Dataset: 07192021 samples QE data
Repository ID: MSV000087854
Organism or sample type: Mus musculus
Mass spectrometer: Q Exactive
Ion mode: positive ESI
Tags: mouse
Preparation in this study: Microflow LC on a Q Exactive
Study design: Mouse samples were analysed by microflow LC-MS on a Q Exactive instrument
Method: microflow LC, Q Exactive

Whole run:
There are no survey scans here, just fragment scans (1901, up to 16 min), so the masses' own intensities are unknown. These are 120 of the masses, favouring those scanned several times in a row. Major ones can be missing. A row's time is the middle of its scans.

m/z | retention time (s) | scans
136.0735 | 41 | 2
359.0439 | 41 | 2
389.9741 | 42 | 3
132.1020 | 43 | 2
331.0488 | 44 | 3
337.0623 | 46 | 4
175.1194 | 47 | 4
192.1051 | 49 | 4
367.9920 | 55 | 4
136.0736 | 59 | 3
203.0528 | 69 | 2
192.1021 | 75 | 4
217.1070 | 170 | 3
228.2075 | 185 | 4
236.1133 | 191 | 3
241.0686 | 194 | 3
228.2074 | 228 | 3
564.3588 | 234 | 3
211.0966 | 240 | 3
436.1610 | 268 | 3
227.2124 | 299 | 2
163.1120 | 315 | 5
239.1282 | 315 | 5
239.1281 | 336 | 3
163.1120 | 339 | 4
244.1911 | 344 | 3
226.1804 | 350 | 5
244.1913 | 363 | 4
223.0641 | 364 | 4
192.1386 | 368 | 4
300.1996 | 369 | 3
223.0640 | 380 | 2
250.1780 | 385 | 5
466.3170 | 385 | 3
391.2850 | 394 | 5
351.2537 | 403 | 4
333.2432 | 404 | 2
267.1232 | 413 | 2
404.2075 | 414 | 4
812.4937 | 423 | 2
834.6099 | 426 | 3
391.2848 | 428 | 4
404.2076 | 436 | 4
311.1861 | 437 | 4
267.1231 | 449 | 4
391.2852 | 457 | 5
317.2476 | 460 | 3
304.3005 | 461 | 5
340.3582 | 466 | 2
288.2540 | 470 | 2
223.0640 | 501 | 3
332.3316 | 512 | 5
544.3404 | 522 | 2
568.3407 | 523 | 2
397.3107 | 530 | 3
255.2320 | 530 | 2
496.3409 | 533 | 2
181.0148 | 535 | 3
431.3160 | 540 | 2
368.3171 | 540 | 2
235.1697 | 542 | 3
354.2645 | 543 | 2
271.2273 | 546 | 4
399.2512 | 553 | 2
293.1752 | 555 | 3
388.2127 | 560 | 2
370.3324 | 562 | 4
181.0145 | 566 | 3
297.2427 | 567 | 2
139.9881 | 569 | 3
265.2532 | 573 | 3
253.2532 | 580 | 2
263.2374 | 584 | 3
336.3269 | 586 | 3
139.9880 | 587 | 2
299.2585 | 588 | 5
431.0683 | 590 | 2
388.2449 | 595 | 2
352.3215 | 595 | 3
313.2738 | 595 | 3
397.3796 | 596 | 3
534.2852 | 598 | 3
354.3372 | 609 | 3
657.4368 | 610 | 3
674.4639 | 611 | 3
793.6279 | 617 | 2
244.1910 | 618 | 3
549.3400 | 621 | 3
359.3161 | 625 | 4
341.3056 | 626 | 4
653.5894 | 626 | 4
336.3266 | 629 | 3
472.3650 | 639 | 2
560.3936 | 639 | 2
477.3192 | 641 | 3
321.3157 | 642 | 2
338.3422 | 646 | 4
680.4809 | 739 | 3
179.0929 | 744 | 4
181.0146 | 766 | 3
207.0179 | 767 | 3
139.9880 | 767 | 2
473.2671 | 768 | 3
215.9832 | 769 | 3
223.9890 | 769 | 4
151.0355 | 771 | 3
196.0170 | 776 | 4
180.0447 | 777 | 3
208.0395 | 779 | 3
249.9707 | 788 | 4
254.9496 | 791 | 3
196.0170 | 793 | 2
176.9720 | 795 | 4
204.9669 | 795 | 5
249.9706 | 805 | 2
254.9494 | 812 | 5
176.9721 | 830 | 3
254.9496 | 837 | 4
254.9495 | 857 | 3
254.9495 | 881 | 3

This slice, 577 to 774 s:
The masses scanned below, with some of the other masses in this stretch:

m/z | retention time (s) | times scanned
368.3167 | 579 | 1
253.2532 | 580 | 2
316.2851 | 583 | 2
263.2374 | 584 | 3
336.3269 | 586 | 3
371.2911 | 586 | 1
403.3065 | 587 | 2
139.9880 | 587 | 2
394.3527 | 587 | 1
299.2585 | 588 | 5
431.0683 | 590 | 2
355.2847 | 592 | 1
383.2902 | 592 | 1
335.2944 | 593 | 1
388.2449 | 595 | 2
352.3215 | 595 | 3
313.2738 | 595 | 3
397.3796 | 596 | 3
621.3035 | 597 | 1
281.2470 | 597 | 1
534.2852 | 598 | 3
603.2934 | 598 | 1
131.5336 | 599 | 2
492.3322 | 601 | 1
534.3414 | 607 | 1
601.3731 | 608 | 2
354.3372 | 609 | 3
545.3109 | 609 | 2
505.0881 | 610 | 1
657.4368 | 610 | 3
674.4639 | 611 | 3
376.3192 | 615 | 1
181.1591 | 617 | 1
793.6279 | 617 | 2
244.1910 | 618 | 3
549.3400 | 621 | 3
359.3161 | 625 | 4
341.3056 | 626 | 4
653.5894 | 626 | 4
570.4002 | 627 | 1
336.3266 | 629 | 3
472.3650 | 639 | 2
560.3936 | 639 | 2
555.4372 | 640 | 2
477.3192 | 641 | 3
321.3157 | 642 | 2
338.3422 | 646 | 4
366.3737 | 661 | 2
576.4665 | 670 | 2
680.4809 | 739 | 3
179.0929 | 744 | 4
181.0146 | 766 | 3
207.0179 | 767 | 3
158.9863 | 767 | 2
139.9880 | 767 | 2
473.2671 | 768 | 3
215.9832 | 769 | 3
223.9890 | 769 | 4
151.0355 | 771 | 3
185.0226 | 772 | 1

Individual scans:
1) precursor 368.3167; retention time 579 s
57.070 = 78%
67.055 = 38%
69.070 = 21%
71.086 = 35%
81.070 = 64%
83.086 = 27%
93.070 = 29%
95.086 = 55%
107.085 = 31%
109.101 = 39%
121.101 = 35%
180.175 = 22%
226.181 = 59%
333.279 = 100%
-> C22H42NO3+; most likely C22H41NO3 as [M+H]+. No structure assigned.
Fragment ions: 57.070 = C4H9+; 67.055 = C5H7+; 69.070 = C5H9+; 71.086 = C5H11+; 81.070 = C6H9+; 83.086 = C6H11+; 93.070 = C7H9+; 95.086 = C7H11+; 107.085 = C8H11+; 109.101 = C8H13+; 121.101 = C9H13+; 180.175 = C12H22N+; 226.181 = C13H24NO2+; 333.279 = C22H37O2+

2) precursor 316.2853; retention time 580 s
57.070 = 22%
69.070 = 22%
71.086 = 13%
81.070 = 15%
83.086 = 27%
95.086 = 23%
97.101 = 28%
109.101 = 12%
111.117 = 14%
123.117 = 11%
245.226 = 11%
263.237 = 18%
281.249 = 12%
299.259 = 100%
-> C18H38NO3+; most likely C18H34O3 as [M+NH4]+. No structure assigned. Likely class: Fatty Acyls.
Chance of each structure for C18H34O3 [M+NH4]+: FA 18:1+1O, CCCCCCCCC1OC1CCCCCCCC(=O)O: 0.29; 10-Oxooctadecanoic acid, CCCCCCCCC(=O)CCCCCCCCC(=O)O: 0.25; 9-Oxooctadecanoic acid, CCCCCCCCCC(=O)CCCCCCCC(=O)O: 0.04; not listed: 0.42
Fragment ions: 57.070 = C4H9+; 69.070 = C5H9+; 71.086 = C5H11+; 81.070 = C6H9+; 83.086 = C6H11+; 95.086 = C7H11+; 97.101 = C7H13+; 109.101 = C8H13+; 111.117 = C8H15+; 123.117 = C9H15+; 245.226 = C18H29+; 263.237 = C18H31O+; 281.249 = C18H33O2+; 299.259 = C18H35O3+

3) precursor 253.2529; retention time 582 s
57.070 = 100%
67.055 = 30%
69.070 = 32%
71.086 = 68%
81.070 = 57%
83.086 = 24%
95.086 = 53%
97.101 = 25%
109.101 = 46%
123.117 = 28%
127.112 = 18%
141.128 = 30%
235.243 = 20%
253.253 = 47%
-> Ion formula C17H33O+; adduct and structure open. Likely class: Fatty Acyls.
Fragment ions: 57.070 = C4H9+; 67.055 = C5H7+; 69.070 = C5H9+; 71.086 = C5H11+; 81.070 = C6H9+; 83.086 = C6H11+; 95.086 = C7H11+; 97.101 = C7H13+; 109.101 = C8H13+; 123.117 = C9H15+; 127.112 = C8H15O+; 141.128 = C9H17O+; 235.243 = C17H31+; 253.253 = C17H33O+ precursor

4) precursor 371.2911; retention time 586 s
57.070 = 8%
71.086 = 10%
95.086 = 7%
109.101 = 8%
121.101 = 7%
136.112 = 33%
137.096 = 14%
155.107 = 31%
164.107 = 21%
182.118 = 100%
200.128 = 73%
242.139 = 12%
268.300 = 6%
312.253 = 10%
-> Ion formula C20H39N2O4+; adduct and structure open. Likely class: Fatty Acyls.
Fragment ions: 57.070 = C4H9+; 71.086 = C5H11+; 95.086 = C7H11+; 109.101 = C8H13+; 121.101 = C9H13+; 136.112 = C9H14N+; 137.096 = C9H13O+; 155.107 = C9H15O2+; 164.107 = C10H14NO+; 182.118 = C10H16NO2+; 200.128 = C10H18NO3+; 242.139 = C12H20NO4+; 268.300 = C18H38N+; 312.253 = C18H34NO3+

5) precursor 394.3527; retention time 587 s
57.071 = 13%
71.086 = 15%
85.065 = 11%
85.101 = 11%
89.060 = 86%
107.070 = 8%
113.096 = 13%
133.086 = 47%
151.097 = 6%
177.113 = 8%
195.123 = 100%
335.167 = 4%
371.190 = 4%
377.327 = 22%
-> C21H48NO5+; most likely C21H44O5 as [M+NH4]+. No structure assigned. Likely class: Organooxygen compounds.
Fragment ions: 57.071 = C4H9+; 71.086 = C5H11+; 85.065 = C5H9O+; 85.101 = C6H13+; 107.070 = C4H11O3+; 113.096 = C7H13O+; 151.097 = C6H15O4+; 195.123 = C8H19O5+; 377.327 = C21H45O5+

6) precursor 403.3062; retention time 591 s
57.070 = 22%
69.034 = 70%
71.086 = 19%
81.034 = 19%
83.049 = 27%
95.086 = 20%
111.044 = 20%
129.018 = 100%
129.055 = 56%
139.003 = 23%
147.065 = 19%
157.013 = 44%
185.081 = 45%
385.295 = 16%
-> Ion formula C22H43O6+; adduct and structure open.
Fragment ions: 57.070 = C4H9+; 69.034 = C4H5O+; 71.086 = C5H11+; 81.034 = C5H5O+; 83.049 = C5H7O+; 95.086 = C7H11+; 111.044 = C6H7O2+; 129.018 = C5H5O4+; 129.055 = C6H9O3+; 147.065 = C6H11O4+; 185.081 = C9H13O4+; 385.295 = C22H41O5+

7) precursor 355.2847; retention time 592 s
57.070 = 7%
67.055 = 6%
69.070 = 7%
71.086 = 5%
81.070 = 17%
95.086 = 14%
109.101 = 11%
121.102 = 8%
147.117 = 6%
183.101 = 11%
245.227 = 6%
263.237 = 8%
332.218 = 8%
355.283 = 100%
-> Ion formula C21H39O4+; adduct and structure open.
Fragment ions: 57.070 = C4H9+; 67.055 = C5H7+; 69.070 = C5H9+; 71.086 = C5H11+; 81.070 = C6H9+; 95.086 = C7H11+; 109.101 = C8H13+; 121.102 = C9H13+; 147.117 = C11H15+; 183.101 = C10H15O3+; 245.227 = C18H29+; 263.237 = C18H31O+; 355.283 = C21H39O4+ precursor

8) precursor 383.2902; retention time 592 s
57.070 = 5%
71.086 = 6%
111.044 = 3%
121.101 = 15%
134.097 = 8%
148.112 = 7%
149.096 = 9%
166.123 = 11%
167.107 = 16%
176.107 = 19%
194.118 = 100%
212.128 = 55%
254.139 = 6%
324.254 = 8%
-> C21H39N2O4+; most likely C21H35NO4 as [M+NH4]+. No structure assigned.
Fragment ions: 57.070 = C4H9+; 71.086 = C5H11+; 121.101 = C9H13+; 134.097 = C9H12N+; 148.112 = C10H14N+; 149.096 = C10H13O+; 166.123 = C10H16NO+; 167.107 = C10H15O2+; 176.107 = C11H14NO+; 194.118 = C11H16NO2+; 212.128 = C11H18NO3+; 254.139 = C13H20NO4+; 324.254 = C19H34NO3+

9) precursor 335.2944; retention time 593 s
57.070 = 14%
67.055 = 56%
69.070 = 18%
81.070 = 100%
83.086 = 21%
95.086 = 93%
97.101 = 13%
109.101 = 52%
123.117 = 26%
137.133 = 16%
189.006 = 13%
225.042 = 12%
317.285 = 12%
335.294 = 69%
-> Ion formula C22H39O2+; adduct and structure open. Likely class: Fatty Acyls.
Fragment ions: 57.070 = C4H9+; 67.055 = C5H7+; 69.070 = C5H9+; 81.070 = C6H9+; 83.086 = C6H11+; 95.086 = C7H11+; 97.101 = C7H13+; 109.101 = C8H13+; 123.117 = C9H15+; 137.133 = C10H17+; 317.285 = C22H37O+; 335.294 = C22H39O2+ precursor

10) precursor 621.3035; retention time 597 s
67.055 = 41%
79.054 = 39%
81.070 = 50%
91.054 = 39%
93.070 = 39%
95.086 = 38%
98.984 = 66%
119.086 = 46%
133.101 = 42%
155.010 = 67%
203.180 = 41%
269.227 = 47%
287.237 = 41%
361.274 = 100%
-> A weak lead: LPI 20:4, C29H49O12P, [M+H]+.
Fragment ions: 67.055 = C5H7+; 79.054 = C6H7+; 81.070 = C6H9+; 91.054 = C7H7+; 93.070 = C7H9+; 95.086 = C7H11+; 98.984 = H4O4P+; 119.086 = C9H11+; 133.101 = C10H13+; 155.010 = C3H8O5P+; 203.180 = C15H23+; 269.227 = C20H29+; 287.237 = C20H31O+; 361.274 = C23H37O3+

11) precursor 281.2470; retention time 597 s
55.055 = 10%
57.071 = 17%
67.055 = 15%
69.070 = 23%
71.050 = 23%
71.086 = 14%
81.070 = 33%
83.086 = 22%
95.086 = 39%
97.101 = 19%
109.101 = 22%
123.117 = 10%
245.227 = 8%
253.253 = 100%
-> Ion formula C18H33O2+; adduct and structure open.
Fragment ions: 55.055 = C4H7+; 57.071 = C4H9+; 67.055 = C5H7+; 69.070 = C5H9+; 71.050 = C4H7O+; 71.086 = C5H11+; 81.070 = C6H9+; 83.086 = C6H11+; 95.086 = C7H11+; 97.101 = C7H13+; 109.101 = C8H13+; 123.117 = C9H15+; 245.227 = C18H29+; 253.253 = C17H33O+

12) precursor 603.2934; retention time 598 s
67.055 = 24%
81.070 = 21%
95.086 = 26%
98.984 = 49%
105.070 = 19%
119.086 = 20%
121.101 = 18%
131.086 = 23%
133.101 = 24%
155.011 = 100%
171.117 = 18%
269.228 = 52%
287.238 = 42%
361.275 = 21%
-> Comes out with scan 10, and together they fit one molecule, C29H49O12P, as [M+H]+ there and [M+H-H2O]+ here. The ion is then C29H48O11P+.
Fragment ions: 67.055 = C5H7+; 81.070 = C6H9+; 95.086 = C7H11+; 98.984 = H4O4P+; 105.070 = C8H9+; 119.086 = C9H11+; 121.101 = C9H13+; 131.086 = C10H11+; 133.101 = C10H13+; 155.011 = C3H8O5P+; 171.117 = C13H15+; 269.228 = C20H29+; 287.238 = C20H31O+; 361.275 = C23H37O3+

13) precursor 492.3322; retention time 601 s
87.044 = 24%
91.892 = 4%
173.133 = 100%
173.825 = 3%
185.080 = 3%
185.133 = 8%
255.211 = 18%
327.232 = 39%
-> C28H46NO6+; most likely C28H42O6 as [M+NH4]+. No structure assigned. Likely class: Prenol lipids.
Chance of each structure for C28H42O6 [M+NH4]+: CC(=O)OCCOCCOCCOC(=O)C1(C)CCCC2(C)c3ccc(C(C)C)cc3CCC12 (in silico): 0.21; not listed: 0.79
Fragment ions: 87.044 = C4H7O2+; 173.133 = C13H17+; 185.133 = C14H17+; 255.211 = C19H27+; 327.232 = C22H31O2+

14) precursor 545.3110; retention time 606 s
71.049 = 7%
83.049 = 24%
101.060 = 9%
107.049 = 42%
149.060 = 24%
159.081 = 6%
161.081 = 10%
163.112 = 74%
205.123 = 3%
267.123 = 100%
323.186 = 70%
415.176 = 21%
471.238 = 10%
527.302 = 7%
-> Ion formula C31H45O8+; adduct and structure open. Likely class: Benzene and substituted derivatives.
Fragment ions: 71.049 = C4H7O+; 83.049 = C5H7O+; 101.060 = C5H9O2+; 107.049 = C7H7O+; 149.060 = C9H9O2+; 159.081 = C11H11O+; 161.081 = C7H13O4+; 163.112 = C11H15O+; 267.123 = C14H19O5+; 323.186 = C18H27O5+; 415.176 = C23H27O7+; 471.238 = C27H35O7+; 527.302 = C31H43O7+

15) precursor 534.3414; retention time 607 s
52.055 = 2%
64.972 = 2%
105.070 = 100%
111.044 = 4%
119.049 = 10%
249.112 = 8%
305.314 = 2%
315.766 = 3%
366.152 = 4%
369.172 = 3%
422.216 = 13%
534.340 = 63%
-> By mass alone: 105.070 C8H9+. Tentative formulas, best first: C28H49NNaO7+ 0.36. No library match.

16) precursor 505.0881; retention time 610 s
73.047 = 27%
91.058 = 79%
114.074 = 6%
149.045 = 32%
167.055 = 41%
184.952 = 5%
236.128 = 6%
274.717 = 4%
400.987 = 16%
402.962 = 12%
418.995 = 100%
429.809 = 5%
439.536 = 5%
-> Likely siloxane background ion. This scan alone may not settle the call.

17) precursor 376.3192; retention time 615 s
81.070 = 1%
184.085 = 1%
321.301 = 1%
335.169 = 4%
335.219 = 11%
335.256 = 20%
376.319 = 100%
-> Ion formula C22H43NNaO2+; adduct and structure open. Another ion of the same compound would help confirm this.

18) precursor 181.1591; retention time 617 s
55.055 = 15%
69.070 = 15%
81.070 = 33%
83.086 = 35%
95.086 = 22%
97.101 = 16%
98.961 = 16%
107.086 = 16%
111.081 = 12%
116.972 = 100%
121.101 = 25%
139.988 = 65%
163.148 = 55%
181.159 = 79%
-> Ion formula C12H21O+; adduct and structure open.
Fragment ions: 55.055 = C4H7+; 69.070 = C5H9+; 81.070 = C6H9+; 83.086 = C6H11+; 95.086 = C7H11+; 97.101 = C7H13+; 107.086 = C8H11+; 111.081 = C7H11O+; 121.101 = C9H13+; 163.148 = C12H19+; 181.159 = C12H21O+ precursor

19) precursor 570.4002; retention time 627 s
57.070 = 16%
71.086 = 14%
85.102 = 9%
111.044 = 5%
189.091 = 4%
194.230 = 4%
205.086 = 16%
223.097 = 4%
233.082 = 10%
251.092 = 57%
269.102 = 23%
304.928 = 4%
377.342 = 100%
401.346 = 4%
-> Best ion formula, uncertain: C31H56NO8+.
Fragment ions: 57.070 = C4H9+; 71.086 = C5H11+; 85.102 = C6H13+; 111.044 = C6H7O2+; 189.091 = C12H13O2+; 205.086 = C12H13O3+; 223.097 = C12H15O4+; 233.082 = C13H13O4+; 251.092 = C13H15O5+; 269.102 = C13H17O6+; 377.342 = C25H45O2+

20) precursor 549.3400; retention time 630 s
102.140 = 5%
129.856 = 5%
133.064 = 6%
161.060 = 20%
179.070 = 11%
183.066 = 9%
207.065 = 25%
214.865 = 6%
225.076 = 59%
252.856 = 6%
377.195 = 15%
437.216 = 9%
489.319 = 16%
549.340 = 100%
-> Mass differences fit C2H4O2 to 489.319. No formula scored well. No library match.

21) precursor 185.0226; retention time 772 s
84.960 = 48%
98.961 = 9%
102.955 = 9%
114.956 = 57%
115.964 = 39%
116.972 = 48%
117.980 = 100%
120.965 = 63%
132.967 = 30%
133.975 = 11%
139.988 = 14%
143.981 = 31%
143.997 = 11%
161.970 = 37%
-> Likely inorganic or metal-containing ion.

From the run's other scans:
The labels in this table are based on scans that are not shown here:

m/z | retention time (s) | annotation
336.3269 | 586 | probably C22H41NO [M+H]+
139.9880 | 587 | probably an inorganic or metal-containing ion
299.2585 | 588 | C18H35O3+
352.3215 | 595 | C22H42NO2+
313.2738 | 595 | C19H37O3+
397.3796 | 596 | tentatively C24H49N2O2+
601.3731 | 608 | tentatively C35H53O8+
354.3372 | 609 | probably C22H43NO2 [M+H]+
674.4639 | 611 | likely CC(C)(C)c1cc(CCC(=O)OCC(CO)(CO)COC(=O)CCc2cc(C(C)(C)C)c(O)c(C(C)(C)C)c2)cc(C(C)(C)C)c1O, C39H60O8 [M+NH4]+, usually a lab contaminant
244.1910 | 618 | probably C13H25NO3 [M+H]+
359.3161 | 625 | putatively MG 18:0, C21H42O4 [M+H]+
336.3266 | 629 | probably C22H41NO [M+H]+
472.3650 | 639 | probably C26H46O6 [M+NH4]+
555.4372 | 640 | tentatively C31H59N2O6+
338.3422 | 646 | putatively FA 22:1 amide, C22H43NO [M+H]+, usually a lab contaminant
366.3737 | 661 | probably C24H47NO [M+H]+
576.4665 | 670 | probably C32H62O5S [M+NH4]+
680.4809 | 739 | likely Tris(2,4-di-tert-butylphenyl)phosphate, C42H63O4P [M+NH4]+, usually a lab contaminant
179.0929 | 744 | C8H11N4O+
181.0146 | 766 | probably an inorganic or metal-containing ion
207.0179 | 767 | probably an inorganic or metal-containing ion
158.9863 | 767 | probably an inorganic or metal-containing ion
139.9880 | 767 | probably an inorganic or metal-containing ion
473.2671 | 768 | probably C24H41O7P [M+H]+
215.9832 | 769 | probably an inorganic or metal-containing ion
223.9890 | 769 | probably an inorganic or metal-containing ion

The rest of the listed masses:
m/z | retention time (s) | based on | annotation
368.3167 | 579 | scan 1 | probably C22H41NO3 [M+H]+
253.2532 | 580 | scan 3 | C17H33O+
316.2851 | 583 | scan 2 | probably C18H34O3 [M+NH4]+
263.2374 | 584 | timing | probably [M+H-2H2O]+ of the molecule that gives 316.2851 (C18H34O3)
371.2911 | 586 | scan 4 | C20H39N2O4+
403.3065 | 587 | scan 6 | C22H43O6+
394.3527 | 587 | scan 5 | probably C21H44O5 [M+NH4]+
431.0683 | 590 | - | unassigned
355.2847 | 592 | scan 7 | C21H39O4+
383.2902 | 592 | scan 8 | probably C21H35NO4 [M+NH4]+
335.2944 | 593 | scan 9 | C22H39O2+
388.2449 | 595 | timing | probably [M+Na]+ of the molecule that gives 383.2902 (C21H35NO4)
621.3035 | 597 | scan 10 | tentatively LPI 20:4, C29H49O12P [M+H]+
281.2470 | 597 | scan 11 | C18H33O2+
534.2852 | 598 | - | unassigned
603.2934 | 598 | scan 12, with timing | probably [M+H-H2O]+ of the molecule that gives 621.3035 (tentatively LPI 20:4)
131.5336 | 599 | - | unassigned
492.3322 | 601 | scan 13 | probably C28H42O6 [M+NH4]+
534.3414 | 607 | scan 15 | unassigned
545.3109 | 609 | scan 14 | C31H45O8+
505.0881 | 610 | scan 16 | probably a siloxane background ion
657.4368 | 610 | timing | probably [M+H]+ of the molecule that gives 674.4639 (C39H60O8), usually a lab contaminant
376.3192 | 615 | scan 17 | probably C22H43NNaO2+
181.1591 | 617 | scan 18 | C12H21O+
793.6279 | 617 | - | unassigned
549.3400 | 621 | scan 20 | unassigned
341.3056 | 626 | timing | probably [M+H-H2O]+ of the molecule that gives 359.3161 (putatively MG 18:0)
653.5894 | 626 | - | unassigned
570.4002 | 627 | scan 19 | tentatively C31H56NO8+
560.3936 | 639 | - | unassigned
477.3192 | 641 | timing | probably [M+Na]+ of the molecule that gives 472.3650 (C26H46O6)
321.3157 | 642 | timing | probably [M+H-NH3]+ of the molecule that gives 338.3422 (putatively FA 22:1 amide), usually a lab contaminant
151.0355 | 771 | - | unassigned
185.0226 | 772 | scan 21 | probably an inorganic or metal-containing ion

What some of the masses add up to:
- At 583 s, 2 masses probably come from one molecule, C18H34O3: 316.2851 [M+NH4]+ and 263.2374 [M+H-2H2O]+.
- At 592 s, 2 masses probably come from one molecule, C21H35NO4: 383.2902 [M+NH4]+ and 388.2449 [M+Na]+.
- At 597 s, 2 masses probably come from one molecule, tentatively LPI 20:4 (C29H49O12P): 621.3035 [M+H]+ and 603.2934 [M+H-H2O]+.
- At 611 s, 2 masses probably come from one molecule, likely CC(C)(C)c1cc(CCC(=O)OCC(CO)(CO)COC(=O)CCc2cc(C(C)(C)C)c(O)c(C(C)(C)C)c2)cc(C(C)(C)C)c1O (C39H60O8), usually a lab contaminant: 674.4639 [M+NH4]+ and 657.4368 [M+H]+.
- At 625 s, 2 masses probably come from one molecule, putatively MG 18:0 (C21H42O4): 359.3161 [M+H]+ and 341.3056 [M+H-H2O]+.
- At 639 s, 2 masses probably come from one molecule, C26H46O6: 472.3650 [M+NH4]+ and 477.3192 [M+Na]+.
- At 646 s, 2 masses probably come from one molecule, putatively FA 22:1 amide (C22H43NO), usually a lab contaminant: 338.3422 [M+H]+ and 321.3157 [M+H-NH3]+.